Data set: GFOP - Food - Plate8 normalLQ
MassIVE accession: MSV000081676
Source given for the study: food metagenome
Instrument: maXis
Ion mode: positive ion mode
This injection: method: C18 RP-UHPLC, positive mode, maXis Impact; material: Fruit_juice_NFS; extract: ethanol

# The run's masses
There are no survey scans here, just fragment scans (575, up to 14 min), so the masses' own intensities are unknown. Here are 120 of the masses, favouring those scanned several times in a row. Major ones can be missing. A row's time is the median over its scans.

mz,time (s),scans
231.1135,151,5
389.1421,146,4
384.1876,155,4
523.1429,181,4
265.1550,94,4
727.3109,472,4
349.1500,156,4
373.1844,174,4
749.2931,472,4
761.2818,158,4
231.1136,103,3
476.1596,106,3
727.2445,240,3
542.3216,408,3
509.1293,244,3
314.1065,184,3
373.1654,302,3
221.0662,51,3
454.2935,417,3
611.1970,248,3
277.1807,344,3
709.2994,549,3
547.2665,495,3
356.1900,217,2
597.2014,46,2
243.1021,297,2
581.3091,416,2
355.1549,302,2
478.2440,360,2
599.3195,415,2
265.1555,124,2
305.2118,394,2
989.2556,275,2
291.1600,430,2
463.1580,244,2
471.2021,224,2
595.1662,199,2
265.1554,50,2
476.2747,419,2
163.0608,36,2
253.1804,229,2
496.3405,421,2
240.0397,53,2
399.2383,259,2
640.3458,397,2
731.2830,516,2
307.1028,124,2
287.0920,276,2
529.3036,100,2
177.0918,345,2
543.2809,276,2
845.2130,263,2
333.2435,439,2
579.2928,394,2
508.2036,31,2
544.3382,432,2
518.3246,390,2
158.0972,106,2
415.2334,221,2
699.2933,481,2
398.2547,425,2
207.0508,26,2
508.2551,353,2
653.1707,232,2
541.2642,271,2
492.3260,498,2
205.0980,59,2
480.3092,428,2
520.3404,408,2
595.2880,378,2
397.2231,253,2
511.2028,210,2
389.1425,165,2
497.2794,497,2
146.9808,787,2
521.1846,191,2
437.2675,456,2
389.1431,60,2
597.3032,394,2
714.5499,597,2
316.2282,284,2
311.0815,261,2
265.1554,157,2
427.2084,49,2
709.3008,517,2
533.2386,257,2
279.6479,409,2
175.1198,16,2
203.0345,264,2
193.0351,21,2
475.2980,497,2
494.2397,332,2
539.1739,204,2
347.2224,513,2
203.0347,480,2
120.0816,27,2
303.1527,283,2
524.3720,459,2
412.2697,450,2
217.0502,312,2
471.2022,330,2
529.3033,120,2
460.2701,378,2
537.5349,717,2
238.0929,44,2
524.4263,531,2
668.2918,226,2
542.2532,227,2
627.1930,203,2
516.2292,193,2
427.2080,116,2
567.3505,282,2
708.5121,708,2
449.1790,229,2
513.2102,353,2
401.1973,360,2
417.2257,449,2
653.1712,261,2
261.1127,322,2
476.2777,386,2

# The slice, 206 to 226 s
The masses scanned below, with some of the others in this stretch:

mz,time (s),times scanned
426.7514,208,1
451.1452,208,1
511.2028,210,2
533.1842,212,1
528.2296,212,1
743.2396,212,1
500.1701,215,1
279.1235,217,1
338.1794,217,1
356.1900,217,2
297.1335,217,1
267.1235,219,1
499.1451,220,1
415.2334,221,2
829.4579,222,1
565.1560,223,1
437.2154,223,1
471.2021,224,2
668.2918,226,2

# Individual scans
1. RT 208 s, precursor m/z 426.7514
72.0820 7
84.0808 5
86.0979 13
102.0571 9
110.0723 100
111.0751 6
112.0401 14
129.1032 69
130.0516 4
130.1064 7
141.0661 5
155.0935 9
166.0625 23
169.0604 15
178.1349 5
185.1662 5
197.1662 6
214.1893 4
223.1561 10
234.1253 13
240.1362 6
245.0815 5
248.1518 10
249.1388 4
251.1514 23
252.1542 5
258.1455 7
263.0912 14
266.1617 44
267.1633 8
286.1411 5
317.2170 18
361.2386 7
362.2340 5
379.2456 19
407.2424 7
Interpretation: Small ions: 129.1032 C6H13N2O+, 112.0401 C5H6NO2+, 84.0808 C5H10N+, 72.0820 C4H10N+.

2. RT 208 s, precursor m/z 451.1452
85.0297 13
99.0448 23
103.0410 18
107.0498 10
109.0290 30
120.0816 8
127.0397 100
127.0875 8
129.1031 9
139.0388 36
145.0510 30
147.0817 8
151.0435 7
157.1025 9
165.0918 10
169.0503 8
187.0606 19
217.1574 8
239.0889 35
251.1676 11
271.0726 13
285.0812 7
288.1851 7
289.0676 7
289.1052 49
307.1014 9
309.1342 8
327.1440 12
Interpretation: Best ion formula, uncertain: C18H27O13+. (p = 0.52).
Possible structures for C18H26O13 [M+H]+ (probability):
- Cc1occc(=O)c1OC1OC(CO)C(OC2OC(CO)C(O)C(O)C2O)C(O)C1O, p=21%
- OCC1OC(OC2C(CO)OC(Oc3cccc(O)c3O)C(O)C2O)C(O)C(O)C1O, p=6%
- none of these, p=73%
Peak formulas, by exact mass:
- m/z 85.0297 C4H5O2+
- m/z 99.0448 C5H7O2+
- m/z 107.0498 C7H7O+
- m/z 109.0290 C6H5O2+
- m/z 127.0397 C6H7O3+
- m/z 139.0388 C7H7O3+
- m/z 145.0510 C6H9O4+
- m/z 147.0817 C10H11O+
- m/z 157.1025 C12H13+
- m/z 165.0918 C10H13O2+
- m/z 169.0503 C8H9O4+
- m/z 187.0606 C8H11O5+
- m/z 285.0812 C9H17O10+
- m/z 309.1342 C16H21O6+
- m/z 327.1440 C16H23O7+

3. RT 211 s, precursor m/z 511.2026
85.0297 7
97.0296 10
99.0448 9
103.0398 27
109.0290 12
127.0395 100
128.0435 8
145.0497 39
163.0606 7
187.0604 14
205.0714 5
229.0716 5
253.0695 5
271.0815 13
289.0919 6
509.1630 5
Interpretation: Ion C21H35O14+, likely [M+H]+ of C21H34O14; structure open. (p = 0.97). Class: Saccharolipids.
Peak formulas, by exact mass:
- m/z 85.0297 C4H5O2+
- m/z 97.0296 C5H5O2+
- m/z 99.0448 C5H7O2+
- m/z 103.0398 C4H7O3+
- m/z 109.0290 C6H5O2+
- m/z 127.0395 C6H7O3+
- m/z 145.0497 C6H9O4+
- m/z 163.0606 C6H11O5+
- m/z 187.0604 C8H11O5+
- m/z 205.0714 C8H13O6+
- m/z 229.0716 C10H13O6+
- m/z 271.0815 C12H15O7+
- m/z 289.0919 C12H17O8+

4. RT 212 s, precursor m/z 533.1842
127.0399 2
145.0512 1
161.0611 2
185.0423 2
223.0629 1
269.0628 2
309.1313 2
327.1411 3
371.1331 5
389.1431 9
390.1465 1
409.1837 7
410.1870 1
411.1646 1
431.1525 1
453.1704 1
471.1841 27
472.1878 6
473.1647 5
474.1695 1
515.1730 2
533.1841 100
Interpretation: Appears at about the same time as scan 3, and together they fit one molecule, C21H34O14, as [M+H]+ there and [M+Na]+ here. That would make the ion C21H34NaO14+.
Peak formulas, by exact mass:
- m/z 127.0399 C6H7O3+
- m/z 161.0611 C10H9O2+
- m/z 185.0423 C6H10NaO5+
- m/z 269.0628 C10H14NaO7+
- m/z 309.1313 C14H22NaO6+
- m/z 327.1411 C14H24NaO7+
- m/z 371.1331 C15H24NaO9+
- m/z 389.1431 C15H26NaO10+
- m/z 409.1837 C19H30NaO8+
- m/z 431.1525 C17H28NaO11+
- m/z 471.1841 C20H32NaO11+ loss of CH2O3
- m/z 473.1647 C19H30NaO12+ loss of C2H4O2
- m/z 515.1730 C21H32NaO13+ loss of H2O
- m/z 533.1841 precursor

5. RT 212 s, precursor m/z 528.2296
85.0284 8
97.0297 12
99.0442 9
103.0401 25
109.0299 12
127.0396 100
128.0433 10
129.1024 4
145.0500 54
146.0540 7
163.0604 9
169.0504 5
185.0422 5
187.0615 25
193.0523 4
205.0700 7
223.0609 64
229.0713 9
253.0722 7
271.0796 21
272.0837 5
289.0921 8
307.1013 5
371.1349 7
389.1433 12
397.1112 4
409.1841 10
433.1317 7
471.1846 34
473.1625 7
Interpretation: Elutes with scan 3, and the two masses fit one molecule, C21H34O14, as [M+H]+ there and [M+NH4]+ here. That would make the ion C21H38NO14+.
Peak formulas, by exact mass:
- m/z 85.0284 C4H5O2+
- m/z 97.0297 C5H5O2+
- m/z 99.0442 C5H7O2+
- m/z 103.0401 C4H7O3+
- m/z 127.0396 C6H7O3+
- m/z 145.0500 C6H9O4+
- m/z 163.0604 C6H11O5+
- m/z 169.0504 C8H9O4+
- m/z 187.0615 C8H11O5+
- m/z 223.0609 C11H11O5+
- m/z 229.0713 C10H13O6+
- m/z 253.0722 C12H13O6+
- m/z 289.0921 C12H17O8+

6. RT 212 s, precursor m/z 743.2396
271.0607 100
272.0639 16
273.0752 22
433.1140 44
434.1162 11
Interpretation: Ion C33H43O19+, likely [M+H]+ of C33H42O19; structure open. (p = 0.86). Class: Flavonoids.
Possible structures for C33H42O19 [M+H]+ (probability):
- CC1OC(OCC2OC(Oc3cc(O)c4c(c3)OC(c3ccc(OC5OC(CO)C(O)C(O)C5O)cc3)CC4=O)C(O)C(O)C2O)C(O)C(O)C1O, p=8%
- CC1OC(OC2C(Oc3cc(O)c4c(c3)OC(c3ccc(O)cc3)CC4=O)OC(COC3OC(CO)C(O)C(O)C3O)C(O)C2O)C(O)C(O)C1O (in silico), p=8%
- CC1OC(OC2C(Oc3cc(O)c4c(c3)OC(c3ccc(O)cc3)CC4=O)OC(CO)C(O)C2O)C(O)C(O)C1OC1OC(CO)C(O)C(O)C1O, p=6%
- CC1OC(OC2C(Oc3cc(O)c4c(c3)OC(c3ccc(OC5OC(CO)C(O)C(O)C5O)cc3)CC4=O)OC(CO)C(O)C2O)C(O)C(O)C1O, p=4%
- none of these, p=74%
Peak formulas, by exact mass:
- m/z 271.0607 C15H11O5+
- m/z 433.1140 C21H21O10+

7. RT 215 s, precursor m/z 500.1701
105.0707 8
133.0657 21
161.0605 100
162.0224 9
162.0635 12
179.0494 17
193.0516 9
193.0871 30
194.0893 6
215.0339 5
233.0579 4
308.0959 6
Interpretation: Ion C21H30N3O9S+, likely [M+H]+ of C21H29N3O9S; structure open. (p = 0.97). Class: Carboxylic acids and derivatives.
Possible structures for C21H29N3O9S [M+H]+ (probability):
- S-sinapylglutathione, COc1cc(C=CCSCC(NC(=O)CCC(N)C(=O)O)C(=O)NCC(=O)O)cc(OC)c1O, p=43%
- sinapyl-glutathione, COc1cc(C=CCNC(CCC(=O)NC(CS)C(=O)NCC(=O)O)C(=O)O)cc(OC)c1O, p=6%
- none of these, p=51%
Peak formulas, by exact mass:
- m/z 105.0707 C8H9+
- m/z 133.0657 C9H9O+
- m/z 161.0605 C10H9O2+
- m/z 162.0224 C5H8NO3S+
- m/z 193.0871 C11H13O3+
- m/z 233.0579 C11H9N2O4+
- m/z 308.0959 C15H18NO4S+

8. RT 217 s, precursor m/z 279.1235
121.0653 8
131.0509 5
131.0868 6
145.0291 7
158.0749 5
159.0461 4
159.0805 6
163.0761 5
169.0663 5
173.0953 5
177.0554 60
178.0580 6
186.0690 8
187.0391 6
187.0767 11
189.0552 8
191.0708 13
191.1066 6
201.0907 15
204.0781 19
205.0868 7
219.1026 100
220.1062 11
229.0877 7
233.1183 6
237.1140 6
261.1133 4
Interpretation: Ion C15H19O5+, likely [M+H]+ of C15H18O5; structure open. (p = 0.79).
Peak formulas, by exact mass:
- m/z 121.0653 C8H9O+
- m/z 131.0868 C10H11+
- m/z 145.0291 C9H5O2+
- m/z 159.0805 C11H11O+
- m/z 163.0761 C10H11O2+
- m/z 169.0663 C12H9O+
- m/z 177.0554 C10H9O3+
- m/z 187.0767 C12H11O2+ loss of C3H8O3
- m/z 189.0552 C11H9O3+ loss of C4H10O2
- m/z 191.0708 C11H11O3+ loss of C4H8O2
- m/z 191.1066 C12H15O2+ loss of C3H4O3
- m/z 204.0781 C12H12O3+•
- m/z 205.0868 C12H13O3+ loss of C3H6O2
- m/z 219.1026 C13H15O3+ loss of C2H4O2
- m/z 229.0877 C14H13O3+
- m/z 233.1183 C14H17O3+ loss of CH2O2
- m/z 237.1140 C13H17O4+ loss of C2H2O
- m/z 261.1133 C15H17O4+ loss of H2O

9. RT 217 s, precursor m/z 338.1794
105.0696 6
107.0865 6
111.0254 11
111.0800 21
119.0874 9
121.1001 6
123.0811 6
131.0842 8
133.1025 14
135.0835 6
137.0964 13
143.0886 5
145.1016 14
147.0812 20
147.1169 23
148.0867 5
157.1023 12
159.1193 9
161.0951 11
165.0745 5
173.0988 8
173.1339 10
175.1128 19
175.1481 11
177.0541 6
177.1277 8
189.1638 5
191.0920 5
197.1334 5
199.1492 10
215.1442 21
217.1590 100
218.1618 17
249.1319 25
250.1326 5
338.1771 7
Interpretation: Composition C18H28NO3S+; not identified further. (p = 0.98).
Peak formulas, by exact mass:
- m/z 105.0696 C8H9+
- m/z 107.0865 C8H11+
- m/z 111.0800 C7H11O+
- m/z 123.0811 C8H11O+
- m/z 133.1025 C10H13+
- m/z 135.0835 C6H15OS+
- m/z 137.0964 C9H13O+
- m/z 143.0886 C8H15S+
- m/z 145.1016 C11H13+
- m/z 147.0812 C10H11O+
- m/z 147.1169 C11H15+
- m/z 157.1023 C12H13+
- m/z 165.0745 C10H13S+
- m/z 173.1339 C13H17+
- m/z 175.1128 C12H15O+
- m/z 175.1481 C13H19+
- m/z 177.1277 C12H17O+
- m/z 189.1638 C14H21+
- m/z 197.1334 C15H17+
- m/z 199.1492 C15H19+
- m/z 215.1442 C15H19O+
- m/z 217.1590 C15H21O+
- m/z 249.1319 C15H21OS+ loss of C3H7NO2
- m/z 338.1771 precursor

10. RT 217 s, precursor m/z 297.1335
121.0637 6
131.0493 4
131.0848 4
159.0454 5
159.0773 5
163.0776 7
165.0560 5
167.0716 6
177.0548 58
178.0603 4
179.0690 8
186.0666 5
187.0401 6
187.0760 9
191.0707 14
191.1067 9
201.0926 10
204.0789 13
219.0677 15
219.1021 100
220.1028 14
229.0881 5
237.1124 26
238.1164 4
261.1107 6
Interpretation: Ion C15H21O6+, likely [M+H]+ of C15H20O6; structure open. (p = 0.92).
Peak formulas, by exact mass:
- m/z 131.0493 C9H7O+
- m/z 159.0454 C10H7O2+
- m/z 165.0560 C9H9O3+
- m/z 167.0716 C9H11O3+
- m/z 177.0548 C10H9O3+
- m/z 187.0760 C12H11O2+
- m/z 191.0707 C11H11O3+
- m/z 191.1067 C12H15O2+
- m/z 201.0926 C13H13O2+
- m/z 204.0789 C12H12O3+•
- m/z 219.1021 C13H15O3+ loss of C2H6O3
- m/z 229.0881 C14H13O3+
- m/z 237.1124 C13H17O4+ loss of C2H4O2

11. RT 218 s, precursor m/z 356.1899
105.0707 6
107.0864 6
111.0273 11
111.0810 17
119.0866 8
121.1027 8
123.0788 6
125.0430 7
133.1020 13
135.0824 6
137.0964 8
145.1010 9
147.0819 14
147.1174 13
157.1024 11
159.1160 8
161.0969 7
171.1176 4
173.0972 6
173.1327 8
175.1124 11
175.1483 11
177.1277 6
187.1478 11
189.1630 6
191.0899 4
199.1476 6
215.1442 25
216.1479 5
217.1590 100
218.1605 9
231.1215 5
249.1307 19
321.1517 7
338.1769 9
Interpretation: Composition C18H30NO4S+; not identified further. (p = 0.93).
Peak formulas, by exact mass:
- m/z 105.0707 C8H9+
- m/z 107.0864 C8H11+
- m/z 111.0273 C6H7S+
- m/z 111.0810 C7H11O+
- m/z 119.0866 C9H11+
- m/z 121.1027 C9H13+
- m/z 125.0430 C7H9S+
- m/z 133.1020 C10H13+
- m/z 137.0964 C9H13O+
- m/z 145.1010 C11H13+
- m/z 147.0819 C10H11O+
- m/z 147.1174 C11H15+
- m/z 157.1024 C12H13+
- m/z 161.0969 C11H13O+
- m/z 171.1176 C13H15+
- m/z 173.0972 C12H13O+
- m/z 173.1327 C13H17+
- m/z 175.1124 C12H15O+
- m/z 175.1483 C13H19+
- m/z 177.1277 C12H17O+
- m/z 191.0899 C12H15S+
- m/z 215.1442 C15H19O+
- m/z 217.1590 C15H21O+
- m/z 231.1215 C15H19S+
- m/z 249.1307 C15H21OS+
- m/z 321.1517 C18H25O3S+ loss of H2O + NH3

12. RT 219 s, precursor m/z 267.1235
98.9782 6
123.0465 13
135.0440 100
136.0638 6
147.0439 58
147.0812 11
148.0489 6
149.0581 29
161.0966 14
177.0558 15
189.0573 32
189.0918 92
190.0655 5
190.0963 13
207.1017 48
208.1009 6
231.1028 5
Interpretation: Ion C14H19O5+, likely [M+H]+ of C14H18O5; structure open. (p = 0.97). Class: Coumarans.
Possible structures for C14H18O5 [M+H]+ (probability):
- CC(C)(O)C1Cc2c(ccc(CCC(=O)O)c2O)O1, p=33%
- CC1(C)Oc2cc(O)c(CCC(=O)O)cc2CC1O, p=8%
- CC(C)(O)C1Cc2ccc(CCC(=O)O)c(O)c2O1, p=5%
- CC(C)(O)C1Cc2cc(CCC(=O)O)c(O)cc2O1 (in silico), p=4%
- none of these, p=50%
Peak formulas, by exact mass:
- m/z 135.0440 C8H7O2+
- m/z 147.0439 C9H7O2+
- m/z 147.0812 C10H11O+
- m/z 161.0966 C11H13O+
- m/z 177.0558 C10H9O3+ loss of C4H10O2
- m/z 189.0918 C12H13O2+ loss of C2H6O3
- m/z 207.1017 C12H15O3+ loss of C2H4O2
- m/z 231.1028 C14H15O3+ loss of 2 H2O

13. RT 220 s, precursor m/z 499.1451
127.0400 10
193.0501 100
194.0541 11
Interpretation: Composition C22H27O13+; not identified further. (p = 0.97). Class: Coumarins and derivatives.
Peak formulas, by exact mass:
- m/z 127.0400 C6H7O3+
- m/z 193.0501 C10H9O4+

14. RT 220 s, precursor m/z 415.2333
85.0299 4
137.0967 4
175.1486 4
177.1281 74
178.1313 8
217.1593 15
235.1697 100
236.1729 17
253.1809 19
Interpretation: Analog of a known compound (CC(=O)CCC1=C(C)C(OC2OC(CO)C(O)C(O)C2O)C(O)CC1(C)C); mass difference +26.0157, +C2H2. Likely C21H34O8, observed as [M+H]+. The link is tentative.
Peak formulas, by exact mass:
- m/z 137.0967 C9H13O+
- m/z 175.1486 C13H19+
- m/z 177.1281 C12H17O+
- m/z 217.1593 C15H21O+
- m/z 235.1697 C15H23O2+
- m/z 253.1809 C15H25O3+

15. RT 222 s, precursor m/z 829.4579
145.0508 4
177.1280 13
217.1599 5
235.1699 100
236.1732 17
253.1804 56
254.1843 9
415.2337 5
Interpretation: Comes out with scan 14, and the two masses fit one molecule, C21H34O8, as [M+H]+ there and [2M+H]+ here. The ion is then C42H69O16+.
Peak formulas, by exact mass:
- m/z 145.0508 C6H9O4+
- m/z 177.1280 C12H17O+
- m/z 217.1599 C15H21O+
- m/z 235.1699 C15H23O2+
- m/z 253.1804 C15H25O3+
- m/z 415.2337 C21H35O8+

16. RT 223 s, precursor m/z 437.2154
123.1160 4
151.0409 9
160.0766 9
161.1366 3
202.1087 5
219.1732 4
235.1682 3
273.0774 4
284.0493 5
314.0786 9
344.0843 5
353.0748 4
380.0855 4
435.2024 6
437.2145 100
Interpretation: Appears at about the same time as scan 14, and the two masses fit one molecule, C21H34O8, as [M+H]+ there and [M+Na]+ here. That would make the ion C21H34NaO8+.

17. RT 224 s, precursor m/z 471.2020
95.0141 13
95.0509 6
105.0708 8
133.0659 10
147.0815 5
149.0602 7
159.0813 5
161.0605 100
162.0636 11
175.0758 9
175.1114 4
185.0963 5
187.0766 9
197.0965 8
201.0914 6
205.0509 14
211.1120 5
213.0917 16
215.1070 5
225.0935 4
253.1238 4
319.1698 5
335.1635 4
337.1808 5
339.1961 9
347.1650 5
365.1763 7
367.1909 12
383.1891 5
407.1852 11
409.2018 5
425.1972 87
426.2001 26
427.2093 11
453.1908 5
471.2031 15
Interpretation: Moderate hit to Limonin, CC1(C)OC2CC(=O)OCC23C1CC(=O)C1(C)C3CCC2(C)C(c3ccoc3)OC(=O)C3OC321; C26H30O8 as [M+H]+. The formula is firmer than the structure. Belongs to Lipids and lipid-like molecules > Prenol lipids.
Peak formulas, by exact mass:
- m/z 95.0141 C5H3O2+
- m/z 105.0708 C8H9+
- m/z 133.0659 C9H9O+
- m/z 147.0815 C10H11O+
- m/z 149.0602 C9H9O2+
- m/z 159.0813 C11H11O+
- m/z 161.0605 C10H9O2+
- m/z 175.0758 C11H11O2+
- m/z 187.0766 C12H11O2+
- m/z 197.0965 C14H13O+
- m/z 201.0914 C13H13O2+
- m/z 205.0509 C11H9O4+
- m/z 213.0917 C14H13O2+
- m/z 215.1070 C14H15O2+
- m/z 253.1238 C17H17O2+
- m/z 319.1698 C22H23O2+
- m/z 337.1808 C22H25O3+
- m/z 339.1961 C22H27O3+
- m/z 365.1763 C23H25O4+
- m/z 367.1909 C23H27O4+
- m/z 383.1891 C23H27O5+ loss of C3H4O3
- m/z 407.1852 C25H27O5+ loss of CH2O2 + H2O
- m/z 409.2018 C25H29O5+ loss of CH2O3
- m/z 425.1972 C25H29O6+ loss of CH2O2
- m/z 453.1908 C26H29O7+ loss of H2O
- m/z 471.2031 precursor

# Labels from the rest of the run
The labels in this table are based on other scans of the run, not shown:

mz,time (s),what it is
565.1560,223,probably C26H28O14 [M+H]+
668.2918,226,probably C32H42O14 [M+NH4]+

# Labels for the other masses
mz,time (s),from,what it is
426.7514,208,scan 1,unknown
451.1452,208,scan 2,tentatively C18H27O13+
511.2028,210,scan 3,probably C21H34O14 [M+H]+
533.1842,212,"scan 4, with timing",probably [M+Na]+ of the molecule that gives 511.2028 (C21H34O14)
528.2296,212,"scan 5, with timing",probably [M+NH4]+ of the molecule that gives 511.2028 (C21H34O14)
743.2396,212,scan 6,probably C33H42O19 [M+H]+
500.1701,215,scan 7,probably C21H29N3O9S [M+H]+
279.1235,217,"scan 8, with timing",probably [M+H-H2O]+ of the molecule that gives 297.1335 (C15H20O6)
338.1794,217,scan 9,C18H28NO3S+
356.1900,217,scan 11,C18H30NO4S+
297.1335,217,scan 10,probably C15H20O6 [M+H]+
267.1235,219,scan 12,probably C14H18O5 [M+H]+
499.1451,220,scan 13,C22H27O13+
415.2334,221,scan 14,probably C21H34O8 [M+H]+
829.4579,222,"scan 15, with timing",probably [2M+H]+ of the molecule that gives 415.2334 (C21H34O8)
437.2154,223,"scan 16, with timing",probably [M+Na]+ of the molecule that gives 415.2334 (C21H34O8)
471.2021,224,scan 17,"tentatively Limonin or an isomer, C26H30O8 [M+H]+"

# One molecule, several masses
- At 210 s, 3 masses probably come from one molecule, C21H34O14: 511.2028 [M+H]+, 533.1842 [M+Na]+ and 528.2296 [M+NH4]+.
- At 217 s, 2 masses probably come from one molecule, C15H20O6: 297.1335 [M+H]+ and 279.1235 [M+H-H2O]+.
- At 221 s, 3 masses probably come from one molecule, C21H34O8: 415.2334 [M+H]+, 437.2154 [M+Na]+ and 829.4579 [2M+H]+.